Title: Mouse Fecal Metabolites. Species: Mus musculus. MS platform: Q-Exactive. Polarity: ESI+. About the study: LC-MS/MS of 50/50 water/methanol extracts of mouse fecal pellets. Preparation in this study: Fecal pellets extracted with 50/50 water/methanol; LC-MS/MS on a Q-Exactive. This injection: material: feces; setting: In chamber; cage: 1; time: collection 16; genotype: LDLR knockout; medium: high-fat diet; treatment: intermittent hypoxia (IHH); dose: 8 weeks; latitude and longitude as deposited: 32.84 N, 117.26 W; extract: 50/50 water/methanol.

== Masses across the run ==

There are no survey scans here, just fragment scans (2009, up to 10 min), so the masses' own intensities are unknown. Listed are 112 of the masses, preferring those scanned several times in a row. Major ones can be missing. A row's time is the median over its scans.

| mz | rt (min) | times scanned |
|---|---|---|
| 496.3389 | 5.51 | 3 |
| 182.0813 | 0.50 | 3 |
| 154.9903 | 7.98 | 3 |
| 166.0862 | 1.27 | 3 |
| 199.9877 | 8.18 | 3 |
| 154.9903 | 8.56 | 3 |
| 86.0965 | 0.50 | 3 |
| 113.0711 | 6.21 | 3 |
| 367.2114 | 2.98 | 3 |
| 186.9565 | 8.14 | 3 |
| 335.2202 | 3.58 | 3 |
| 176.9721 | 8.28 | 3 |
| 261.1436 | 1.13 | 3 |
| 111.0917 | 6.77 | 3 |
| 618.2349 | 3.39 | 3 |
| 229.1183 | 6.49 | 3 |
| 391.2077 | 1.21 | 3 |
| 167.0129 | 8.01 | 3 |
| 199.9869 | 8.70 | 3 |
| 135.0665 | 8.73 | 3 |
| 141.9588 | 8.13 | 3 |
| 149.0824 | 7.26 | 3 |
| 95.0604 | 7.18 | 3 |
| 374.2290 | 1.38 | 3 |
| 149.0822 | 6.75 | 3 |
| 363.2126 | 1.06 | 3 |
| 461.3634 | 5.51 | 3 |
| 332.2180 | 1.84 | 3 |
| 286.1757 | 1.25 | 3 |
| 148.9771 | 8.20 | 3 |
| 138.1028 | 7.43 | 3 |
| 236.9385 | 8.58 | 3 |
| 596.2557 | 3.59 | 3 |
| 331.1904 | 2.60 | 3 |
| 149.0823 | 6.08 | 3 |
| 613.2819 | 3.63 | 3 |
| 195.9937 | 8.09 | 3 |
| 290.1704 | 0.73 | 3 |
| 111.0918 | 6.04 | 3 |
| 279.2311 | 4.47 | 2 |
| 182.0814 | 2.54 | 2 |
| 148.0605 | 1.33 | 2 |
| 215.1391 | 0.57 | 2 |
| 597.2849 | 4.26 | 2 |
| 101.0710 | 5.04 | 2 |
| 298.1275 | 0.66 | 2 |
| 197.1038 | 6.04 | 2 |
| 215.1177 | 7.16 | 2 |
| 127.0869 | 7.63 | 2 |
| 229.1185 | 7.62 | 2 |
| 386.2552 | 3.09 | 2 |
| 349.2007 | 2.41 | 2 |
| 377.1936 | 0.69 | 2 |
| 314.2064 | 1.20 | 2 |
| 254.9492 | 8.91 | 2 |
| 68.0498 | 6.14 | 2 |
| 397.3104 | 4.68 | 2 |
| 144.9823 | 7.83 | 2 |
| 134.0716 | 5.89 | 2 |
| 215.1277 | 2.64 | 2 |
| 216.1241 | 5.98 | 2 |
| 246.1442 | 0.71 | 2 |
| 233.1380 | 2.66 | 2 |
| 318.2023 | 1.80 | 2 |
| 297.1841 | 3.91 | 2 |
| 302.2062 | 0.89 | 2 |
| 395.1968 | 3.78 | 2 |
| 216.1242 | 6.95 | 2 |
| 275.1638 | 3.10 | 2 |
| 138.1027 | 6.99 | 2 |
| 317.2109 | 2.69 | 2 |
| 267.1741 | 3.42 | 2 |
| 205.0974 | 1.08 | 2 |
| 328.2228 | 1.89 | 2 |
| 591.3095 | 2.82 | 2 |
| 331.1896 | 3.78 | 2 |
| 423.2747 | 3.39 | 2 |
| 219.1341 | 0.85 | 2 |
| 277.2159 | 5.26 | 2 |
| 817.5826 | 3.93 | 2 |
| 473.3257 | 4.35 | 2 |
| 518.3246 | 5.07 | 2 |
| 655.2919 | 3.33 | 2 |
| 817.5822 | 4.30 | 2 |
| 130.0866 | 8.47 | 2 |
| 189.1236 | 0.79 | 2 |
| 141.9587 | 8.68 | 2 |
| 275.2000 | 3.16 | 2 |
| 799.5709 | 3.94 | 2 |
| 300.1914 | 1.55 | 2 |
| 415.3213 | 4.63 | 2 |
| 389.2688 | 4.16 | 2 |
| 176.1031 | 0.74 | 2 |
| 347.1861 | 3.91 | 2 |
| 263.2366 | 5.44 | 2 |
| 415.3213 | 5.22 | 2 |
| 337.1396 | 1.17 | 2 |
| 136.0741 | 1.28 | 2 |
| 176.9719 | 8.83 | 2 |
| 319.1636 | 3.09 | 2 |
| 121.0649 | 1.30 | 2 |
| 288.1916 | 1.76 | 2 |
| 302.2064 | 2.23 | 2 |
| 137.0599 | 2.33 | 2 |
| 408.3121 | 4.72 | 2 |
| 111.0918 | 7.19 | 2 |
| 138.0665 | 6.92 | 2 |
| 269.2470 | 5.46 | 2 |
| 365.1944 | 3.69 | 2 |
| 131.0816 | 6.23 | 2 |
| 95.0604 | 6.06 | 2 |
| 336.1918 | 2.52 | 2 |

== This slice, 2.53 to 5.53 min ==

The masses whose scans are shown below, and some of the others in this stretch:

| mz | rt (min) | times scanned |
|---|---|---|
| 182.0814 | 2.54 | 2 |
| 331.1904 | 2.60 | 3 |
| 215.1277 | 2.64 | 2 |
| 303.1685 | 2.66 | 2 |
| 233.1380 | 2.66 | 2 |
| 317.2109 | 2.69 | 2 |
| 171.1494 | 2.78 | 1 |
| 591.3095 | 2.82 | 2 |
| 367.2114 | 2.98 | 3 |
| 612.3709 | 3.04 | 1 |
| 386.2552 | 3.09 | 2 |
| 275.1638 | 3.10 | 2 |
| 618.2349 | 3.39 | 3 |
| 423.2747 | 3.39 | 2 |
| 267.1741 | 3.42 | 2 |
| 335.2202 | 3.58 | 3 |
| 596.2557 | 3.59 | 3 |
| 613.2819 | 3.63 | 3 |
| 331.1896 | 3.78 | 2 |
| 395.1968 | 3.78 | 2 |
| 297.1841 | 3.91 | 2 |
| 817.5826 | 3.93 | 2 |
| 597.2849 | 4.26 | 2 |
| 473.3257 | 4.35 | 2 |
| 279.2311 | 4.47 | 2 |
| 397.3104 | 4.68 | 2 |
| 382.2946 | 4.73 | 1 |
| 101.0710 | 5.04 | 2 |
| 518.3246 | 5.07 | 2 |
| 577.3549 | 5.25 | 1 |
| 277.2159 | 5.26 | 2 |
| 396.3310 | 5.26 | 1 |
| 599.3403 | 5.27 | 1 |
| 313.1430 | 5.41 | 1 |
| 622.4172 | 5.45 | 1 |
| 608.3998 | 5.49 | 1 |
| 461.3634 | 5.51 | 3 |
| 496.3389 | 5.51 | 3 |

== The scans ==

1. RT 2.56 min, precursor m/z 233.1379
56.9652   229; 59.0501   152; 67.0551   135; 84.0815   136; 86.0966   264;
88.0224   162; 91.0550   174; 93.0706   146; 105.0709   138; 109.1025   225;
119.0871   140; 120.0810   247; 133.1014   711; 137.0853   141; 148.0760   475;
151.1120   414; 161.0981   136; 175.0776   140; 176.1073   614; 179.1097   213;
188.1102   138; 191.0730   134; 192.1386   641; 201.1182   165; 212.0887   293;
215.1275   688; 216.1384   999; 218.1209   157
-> Precursor loses H2O to 215.1275. Low-mass fragments fit 133.1014 C10H13+, 120.0810 C8H10N+, 105.0709 C8H9+, 93.0706 C7H9+, 91.0550 C7H7+, 86.0966 C5H12N+, 84.0815 C5H10N+, 67.0551 C5H7+, 59.0501 C3H7O+. Commonly read as 120.0810 (phenylalanine immonium), 91.0550 (benzyl or tropylium), 86.0966 (leucine or isoleucine immonium), though other structures fit. No confident formula. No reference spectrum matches.

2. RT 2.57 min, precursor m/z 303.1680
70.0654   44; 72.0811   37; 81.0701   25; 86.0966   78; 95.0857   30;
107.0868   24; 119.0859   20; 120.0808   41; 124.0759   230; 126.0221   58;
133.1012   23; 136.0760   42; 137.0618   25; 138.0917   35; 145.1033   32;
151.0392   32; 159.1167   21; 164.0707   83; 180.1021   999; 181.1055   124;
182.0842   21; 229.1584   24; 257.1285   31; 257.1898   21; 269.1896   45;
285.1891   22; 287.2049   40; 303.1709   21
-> Best ion formula, uncertain: C17H23N2O3+.
Peak formulas, by exact mass: 70.0654 = C4H8N+; 86.0966 = C5H12N+; 120.0808 = C8H10N+ (loss of C9H13NO3); 124.0759 = C7H10NO+ (loss of C10H13NO2); 136.0760 = C8H10NO+ (loss of C9H13NO2); 164.0707 = C9H10NO2+ (loss of C8H13NO); 180.1021 = C10H14NO2+ (loss of C7H9NO); 303.1709 = C17H23N2O3+ (precursor)

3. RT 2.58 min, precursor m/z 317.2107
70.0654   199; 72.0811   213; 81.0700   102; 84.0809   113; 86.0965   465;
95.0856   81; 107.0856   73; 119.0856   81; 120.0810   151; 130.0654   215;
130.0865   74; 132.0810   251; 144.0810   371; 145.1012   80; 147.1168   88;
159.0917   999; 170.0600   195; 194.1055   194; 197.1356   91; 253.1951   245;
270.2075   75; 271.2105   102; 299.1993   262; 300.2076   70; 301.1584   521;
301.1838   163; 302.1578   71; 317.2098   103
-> Precursor loses H2O to 299.1993, CH2O2 + H2O to 253.1951. Low-mass fragments fit 147.1168 C11H15+, 145.1012 C11H13+, 119.0856 C9H11+, 107.0856 C8H11+, 95.0856 C7H11+, 86.0965 C5H12N+, 84.0809 C5H10N+, 81.0700 C6H9+, 72.0811 C4H10N+, 70.0654 C4H8N+. Commonly read as 86.0965 (leucine or isoleucine immonium), 70.0654 (proline immonium), though other structures fit. No confident formula. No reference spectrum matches.

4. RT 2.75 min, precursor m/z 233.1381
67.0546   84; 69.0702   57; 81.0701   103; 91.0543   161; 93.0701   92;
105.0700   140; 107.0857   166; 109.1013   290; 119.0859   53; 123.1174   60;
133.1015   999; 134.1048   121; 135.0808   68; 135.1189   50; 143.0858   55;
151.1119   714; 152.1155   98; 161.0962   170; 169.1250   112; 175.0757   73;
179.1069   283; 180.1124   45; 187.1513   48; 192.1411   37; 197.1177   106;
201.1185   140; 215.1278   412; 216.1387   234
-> Likely formula C11H20O5 ([M+H]+, ion C11H21O5+).
Peak formulas, by exact mass: 67.0546 = C5H7+ (loss of C6H14O5); 69.0702 = C5H9+ (loss of C6H12O5); 81.0701 = C6H9+ (loss of C5H12O5); 91.0543 = C7H7+; 93.0701 = C7H9+; 105.0700 = C8H9+; 107.0857 = C8H11+; 109.1013 = C8H13+ (loss of C3H8O5); 119.0859 = C9H11+; 123.1174 = C9H15+ (loss of C2H6O5); 133.1015 = C10H13+; 135.0808 = C9H11O+; 143.0858 = C11H11+; 151.1119 = C10H15O+; 161.0962 = C11H13O+; 179.1069 = C11H15O2+ (loss of 3 H2O); 197.1177 = C11H17O3+ (loss of 2 H2O); 215.1278 = C11H19O4+ (loss of H2O)
Candidates for C11H20O5 [M+H]+, with the chance of each: 45% 3-hydroxyundecanedioic acid, O=C(O)CCCCCCCC(O)CC(=O)O; 55% other

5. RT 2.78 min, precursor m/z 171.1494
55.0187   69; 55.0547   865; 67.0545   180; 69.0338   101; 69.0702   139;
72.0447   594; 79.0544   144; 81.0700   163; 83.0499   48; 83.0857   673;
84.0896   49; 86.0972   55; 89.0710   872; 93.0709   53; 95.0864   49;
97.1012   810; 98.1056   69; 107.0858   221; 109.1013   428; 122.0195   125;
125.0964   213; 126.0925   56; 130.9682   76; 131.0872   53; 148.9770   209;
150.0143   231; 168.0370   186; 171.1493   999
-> Composition C9H19N2O+; not identified further.
Peak formulas, by exact mass: 55.0187 = C3H3O+ (loss of C6H16N2); 55.0547 = C4H7+ (loss of C5H12N2O); 67.0545 = C5H7+ (loss of C4H12N2O); 69.0338 = C4H5O+ (loss of C5H14N2); 69.0702 = C5H9+ (loss of C4H10N2O); 72.0447 = C3H6NO+ (loss of C6H13N); 79.0544 = C6H7+; 81.0700 = C6H9+ (loss of C3H10N2O); 83.0499 = C5H7O+ (loss of C4H12N2); 83.0857 = C6H11+ (loss of C3H8N2O); 86.0972 = C5H12N+ (loss of C4H7NO); 89.0710 = C3H9N2O+ (loss of C6H10); 93.0709 = C7H9+; 95.0864 = C7H11+ (loss of C2H8N2O); 97.1012 = C7H13+ (loss of C2H6N2O); 107.0858 = C8H11+; 109.1013 = C8H13+ (loss of CH6N2O); 125.0964 = C8H13O+ (loss of CH6N2); 126.0925 = C7H12NO+ (loss of C2H7N); 171.1493 = C9H19N2O+ (precursor)

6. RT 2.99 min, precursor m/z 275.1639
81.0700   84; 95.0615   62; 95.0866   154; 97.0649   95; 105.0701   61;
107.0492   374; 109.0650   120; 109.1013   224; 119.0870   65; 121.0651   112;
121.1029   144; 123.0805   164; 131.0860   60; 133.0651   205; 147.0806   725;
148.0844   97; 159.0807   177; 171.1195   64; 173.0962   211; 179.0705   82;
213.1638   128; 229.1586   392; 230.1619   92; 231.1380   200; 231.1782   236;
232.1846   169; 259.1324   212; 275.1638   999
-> Composition C17H23O3+; not identified further.
Peak formulas, by exact mass: 81.0700 = C6H9+ (loss of C11H14O3); 95.0866 = C7H11+ (loss of C10H12O3); 97.0649 = C6H9O+ (loss of C11H14O2); 105.0701 = C8H9+ (loss of C9H14O3); 107.0492 = C7H7O+ (loss of C10H16O2); 109.0650 = C7H9O+ (loss of C10H14O2); 109.1013 = C8H13+ (loss of C9H10O3); 121.0651 = C8H9O+ (loss of C9H14O2); 123.0805 = C8H11O+ (loss of C9H12O2); 131.0860 = C10H11+ (loss of C7H12O3); 133.0651 = C9H9O+ (loss of C8H14O2); 147.0806 = C10H11O+ (loss of C7H12O2); 159.0807 = C11H11O+ (loss of C6H12O2); 173.0962 = C12H13O+ (loss of C5H10O2); 179.0705 = C10H11O3+ (loss of C7H12); 213.1638 = C16H21+ (loss of CH2O3); 229.1586 = C16H21O+ (loss of CH2O2); 231.1380 = C15H19O2+ (loss of C2H4O); 259.1324 = C16H19O3+ (loss of CH4); 275.1638 = C17H23O3+ (precursor)

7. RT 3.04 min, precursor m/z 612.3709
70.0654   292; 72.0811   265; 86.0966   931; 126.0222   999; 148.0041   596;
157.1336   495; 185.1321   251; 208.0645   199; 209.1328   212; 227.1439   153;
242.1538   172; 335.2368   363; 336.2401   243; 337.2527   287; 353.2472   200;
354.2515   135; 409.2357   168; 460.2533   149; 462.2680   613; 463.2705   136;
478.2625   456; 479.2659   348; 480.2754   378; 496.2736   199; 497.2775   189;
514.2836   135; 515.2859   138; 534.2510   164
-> Low-mass fragments fit 86.0966 C5H12N+, 72.0811 C4H10N+, 70.0654 C4H8N+. Commonly read as 86.0966 (leucine or isoleucine immonium), 70.0654 (proline immonium), though other structures fit. No confident formula. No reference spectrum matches.

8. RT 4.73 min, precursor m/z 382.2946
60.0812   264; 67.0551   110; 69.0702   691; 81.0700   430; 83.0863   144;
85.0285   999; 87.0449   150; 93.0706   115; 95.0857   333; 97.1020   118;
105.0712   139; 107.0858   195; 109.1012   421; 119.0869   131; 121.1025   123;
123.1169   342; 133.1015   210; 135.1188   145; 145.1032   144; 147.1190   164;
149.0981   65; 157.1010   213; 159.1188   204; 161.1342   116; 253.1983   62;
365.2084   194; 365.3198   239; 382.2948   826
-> Composition C22H40NO4+; not identified further.
Peak formulas, by exact mass: 60.0812 = C3H10N+; 67.0551 = C5H7+; 69.0702 = C5H9+; 81.0700 = C6H9+; 83.0863 = C6H11+; 85.0285 = C4H5O2+; 87.0449 = C4H7O2+; 93.0706 = C7H9+; 95.0857 = C7H11+; 97.1020 = C7H13+; 107.0858 = C8H11+; 109.1012 = C8H13+; 123.1169 = C9H15+; 133.1015 = C10H13+; 157.1010 = C12H13+; 382.2948 = C22H40NO4+ (precursor)

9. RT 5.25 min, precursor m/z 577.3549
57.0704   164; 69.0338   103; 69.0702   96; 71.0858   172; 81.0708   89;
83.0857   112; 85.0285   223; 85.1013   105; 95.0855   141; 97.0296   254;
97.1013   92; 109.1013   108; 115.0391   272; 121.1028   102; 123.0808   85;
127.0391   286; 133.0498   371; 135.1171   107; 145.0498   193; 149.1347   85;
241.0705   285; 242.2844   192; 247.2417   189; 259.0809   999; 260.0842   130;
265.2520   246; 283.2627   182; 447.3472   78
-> Low-mass fragments fit 135.1171 C10H15+, 115.0391 C5H7O3+, 109.1013 C8H13+, 97.1013 C7H13+, 97.0296 C5H5O2+, 95.0855 C7H11+, 85.1013 C6H13+, 85.0285 C4H5O2+, 83.0857 C6H11+, 81.0708 C6H9+, 71.0858 C5H11+, 69.0702 C5H9+, 57.0704 C4H9+. No confident formula. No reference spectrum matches.

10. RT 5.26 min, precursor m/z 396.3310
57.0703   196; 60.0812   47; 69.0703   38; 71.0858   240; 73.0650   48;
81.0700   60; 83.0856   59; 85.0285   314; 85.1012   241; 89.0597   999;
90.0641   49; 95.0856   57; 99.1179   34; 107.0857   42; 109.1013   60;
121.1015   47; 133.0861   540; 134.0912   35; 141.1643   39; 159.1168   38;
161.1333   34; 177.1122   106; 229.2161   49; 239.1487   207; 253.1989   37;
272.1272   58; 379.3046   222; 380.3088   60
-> Tentatively 2-[2-[2-[2-(2-decoxyethoxy)ethoxy]ethoxy]ethoxy]ethanol, CCCCCCCCCCOCCOCCOCCOCCOCCO or a related isomer (C20H42O6, [M+NH4]+). Class: Organooxygen compounds.
Peak formulas, by exact mass: 57.0703 = C4H9+; 71.0858 = C5H11+; 73.0650 = C4H9O+; 81.0700 = C6H9+; 83.0856 = C6H11+; 85.0285 = C4H5O2+; 85.1012 = C6H13+; 89.0597 = C4H9O2+; 95.0856 = C7H11+; 107.0857 = C8H11+; 109.1013 = C8H13+; 121.1015 = C9H13+; 133.0861 = C6H13O3+; 177.1122 = C8H17O4+; 239.1487 = C10H23O6+ (loss of C10H23N); 379.3046 = C20H43O6+ (loss of NH3)
Candidates for C20H42O6 [M+NH4]+, with the chance of each: 41% 2-[2-[2-[2-(2-decoxyethoxy)ethoxy]ethoxy]ethoxy]ethanol, CCCCCCCCCCOCCOCCOCCOCCOCCO; 5% CCCCCCC(C)CCOCCOCCOCCOCCOCCO; 54% other

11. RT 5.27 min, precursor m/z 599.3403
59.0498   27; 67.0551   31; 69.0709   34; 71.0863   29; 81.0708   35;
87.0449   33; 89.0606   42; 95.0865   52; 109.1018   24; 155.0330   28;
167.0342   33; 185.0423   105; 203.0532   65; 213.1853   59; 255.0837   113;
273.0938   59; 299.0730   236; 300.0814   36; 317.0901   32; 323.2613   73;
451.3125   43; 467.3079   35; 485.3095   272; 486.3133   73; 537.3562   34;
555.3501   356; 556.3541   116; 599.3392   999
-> Likely formula C29H52O11 ([M+Na]+, ion C29H52NaO11+). This ion alone may not settle the call.
Peak formulas, by exact mass: 59.0498 = C3H7O+; 67.0551 = C5H7+; 69.0709 = C5H9+; 71.0863 = C5H11+; 81.0708 = C6H9+; 87.0449 = C4H7O2+; 89.0606 = C4H9O2+; 95.0865 = C7H11+; 109.1018 = C8H13+; 155.0330 = C7H7O4+; 167.0342 = C8H7O4+; 185.0423 = C6H10NaO5+; 203.0532 = C6H12NaO6+; 213.1853 = C13H25O2+; 255.0837 = C10H16NaO6+; 273.0938 = C10H18NaO7+; 299.0730 = C11H16NaO8+; 555.3501 = C28H52NaO9+ (loss of CO2); 599.3392 = C29H52NaO11+ (precursor)

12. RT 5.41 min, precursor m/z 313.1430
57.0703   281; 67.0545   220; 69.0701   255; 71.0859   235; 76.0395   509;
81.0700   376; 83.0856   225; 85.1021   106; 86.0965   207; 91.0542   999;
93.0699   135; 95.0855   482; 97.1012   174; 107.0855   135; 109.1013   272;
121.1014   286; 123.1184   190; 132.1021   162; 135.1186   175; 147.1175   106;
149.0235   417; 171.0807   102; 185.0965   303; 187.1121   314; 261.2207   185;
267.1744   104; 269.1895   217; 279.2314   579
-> Low-mass fragments fit 147.1175 C11H15+, 121.1014 C9H13+, 109.1013 C8H13+, 107.0855 C8H11+, 97.1012 C7H13+, 95.0855 C7H11+, 93.0699 C7H9+, 91.0542 C7H7+, 86.0965 C5H12N+, 85.1021 C6H13+, 83.0856 C6H11+, 81.0700 C6H9+, 76.0395 C2H6NO2+, 71.0859 C5H11+, 69.0701 C5H9+, 67.0545 C5H7+, 57.0703 C4H9+. Commonly read as 91.0542 (benzyl or tropylium), 86.0965 (leucine or isoleucine immonium), though other structures fit. No confident formula. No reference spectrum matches.

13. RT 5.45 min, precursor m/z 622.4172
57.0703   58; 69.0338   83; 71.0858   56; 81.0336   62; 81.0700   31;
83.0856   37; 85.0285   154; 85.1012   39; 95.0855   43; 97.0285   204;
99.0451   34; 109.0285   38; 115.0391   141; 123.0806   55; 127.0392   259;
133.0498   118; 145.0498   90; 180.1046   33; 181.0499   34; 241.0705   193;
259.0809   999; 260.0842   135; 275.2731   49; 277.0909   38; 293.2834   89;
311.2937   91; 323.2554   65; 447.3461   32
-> Best ion formula, uncertain: C31H60NO11+. This ion alone may not settle the call.
Peak formulas, by exact mass: 57.0703 = C4H9+; 69.0338 = C4H5O+; 71.0858 = C5H11+; 81.0336 = C5H5O+; 85.0285 = C4H5O2+; 95.0855 = C7H11+; 97.0285 = C5H5O2+; 115.0391 = C5H7O3+; 123.0806 = C8H11O+; 127.0392 = C6H7O3+; 133.0498 = C5H9O4+; 145.0498 = C6H9O4+; 241.0705 = C11H13O6+; 259.0809 = C11H15O7+; 275.2731 = C20H35+; 293.2834 = C20H37O+; 311.2937 = C20H39O2+

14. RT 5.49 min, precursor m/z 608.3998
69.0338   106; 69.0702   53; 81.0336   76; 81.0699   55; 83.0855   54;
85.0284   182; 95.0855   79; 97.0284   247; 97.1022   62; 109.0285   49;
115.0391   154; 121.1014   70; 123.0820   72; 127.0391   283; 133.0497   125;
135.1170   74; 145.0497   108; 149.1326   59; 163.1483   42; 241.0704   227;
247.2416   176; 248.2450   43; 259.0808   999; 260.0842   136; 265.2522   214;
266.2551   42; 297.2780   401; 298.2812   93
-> Low-mass fragments fit 149.1326 C11H17+, 135.1170 C10H15+, 121.1014 C9H13+, 115.0391 C5H7O3+, 97.1022 C7H13+, 95.0855 C7H11+, 85.0284 C4H5O2+, 83.0855 C6H11+, 81.0699 C6H9+, 69.0702 C5H9+. No confident formula. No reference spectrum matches.

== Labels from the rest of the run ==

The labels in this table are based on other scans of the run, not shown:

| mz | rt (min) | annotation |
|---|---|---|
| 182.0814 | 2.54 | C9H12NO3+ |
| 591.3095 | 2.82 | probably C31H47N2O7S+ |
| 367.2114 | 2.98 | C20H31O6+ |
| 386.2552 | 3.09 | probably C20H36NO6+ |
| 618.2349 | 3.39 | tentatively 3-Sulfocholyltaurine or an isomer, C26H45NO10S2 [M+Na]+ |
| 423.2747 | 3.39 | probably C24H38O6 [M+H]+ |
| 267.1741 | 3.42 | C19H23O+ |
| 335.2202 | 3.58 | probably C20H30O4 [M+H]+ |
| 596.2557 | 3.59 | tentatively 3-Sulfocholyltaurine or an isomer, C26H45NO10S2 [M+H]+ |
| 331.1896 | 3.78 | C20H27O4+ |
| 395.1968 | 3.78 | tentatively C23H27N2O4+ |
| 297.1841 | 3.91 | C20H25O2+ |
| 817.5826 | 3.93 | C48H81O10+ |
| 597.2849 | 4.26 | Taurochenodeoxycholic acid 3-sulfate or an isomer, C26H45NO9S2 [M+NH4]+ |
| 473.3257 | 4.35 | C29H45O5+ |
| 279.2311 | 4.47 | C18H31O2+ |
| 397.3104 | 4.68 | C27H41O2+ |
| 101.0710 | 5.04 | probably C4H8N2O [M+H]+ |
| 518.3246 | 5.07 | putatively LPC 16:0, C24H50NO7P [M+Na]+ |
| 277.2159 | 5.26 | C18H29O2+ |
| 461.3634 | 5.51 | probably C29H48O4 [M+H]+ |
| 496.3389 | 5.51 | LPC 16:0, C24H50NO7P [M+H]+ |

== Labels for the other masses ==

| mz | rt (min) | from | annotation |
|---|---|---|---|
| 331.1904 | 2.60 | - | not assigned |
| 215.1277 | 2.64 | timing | probably [M+H-H2O]+ of the molecule that gives 233.1380 (C11H20O5) |
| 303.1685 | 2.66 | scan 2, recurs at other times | tentatively C17H23N2O3+ (perhaps background, or a peak's tail) |
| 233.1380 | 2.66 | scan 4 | probably C11H20O5 [M+H]+ |
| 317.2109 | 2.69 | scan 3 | not assigned |
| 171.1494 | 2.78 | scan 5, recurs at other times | C9H19N2O+ (perhaps background, or a peak's tail) |
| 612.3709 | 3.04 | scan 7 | not assigned |
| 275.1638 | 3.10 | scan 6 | C17H23O3+ |
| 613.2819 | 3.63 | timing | probably [M+NH4]+ of the molecule that gives 596.2557 (tentatively 3-Sulfocholyltaurine or an isomer) |
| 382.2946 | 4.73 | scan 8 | C22H40NO4+ |
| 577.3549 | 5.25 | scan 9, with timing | probably [M+H]+ of the molecule that gives 599.3403 (C29H52O11) |
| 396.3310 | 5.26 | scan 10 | tentatively 2-[2-[2-[2-(2-decoxyethoxy)ethoxy]ethoxy]ethoxy]ethanol or an isomer, C20H42O6 [M+NH4]+, usually a lab contaminant |
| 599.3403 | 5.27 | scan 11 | probably C29H52O11 [M+Na]+ |
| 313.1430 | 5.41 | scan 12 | not assigned |
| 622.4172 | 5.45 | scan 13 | tentatively C31H60NO11+ |
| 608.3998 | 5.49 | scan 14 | not assigned |

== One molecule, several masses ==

- At 2.66 min, 2 masses probably come from one molecule, C11H20O5: 233.1380 [M+H]+ and 215.1277 [M+H-H2O]+.
- At 3.59 min, 2 masses probably come from one molecule, tentatively 3-Sulfocholyltaurine or an isomer (C26H45NO10S2): 596.2557 [M+H]+ and 613.2819 [M+NH4]+.
- At 5.27 min, 2 masses probably come from one molecule, C29H52O11: 599.3403 [M+Na]+ and 577.3549 [M+H]+.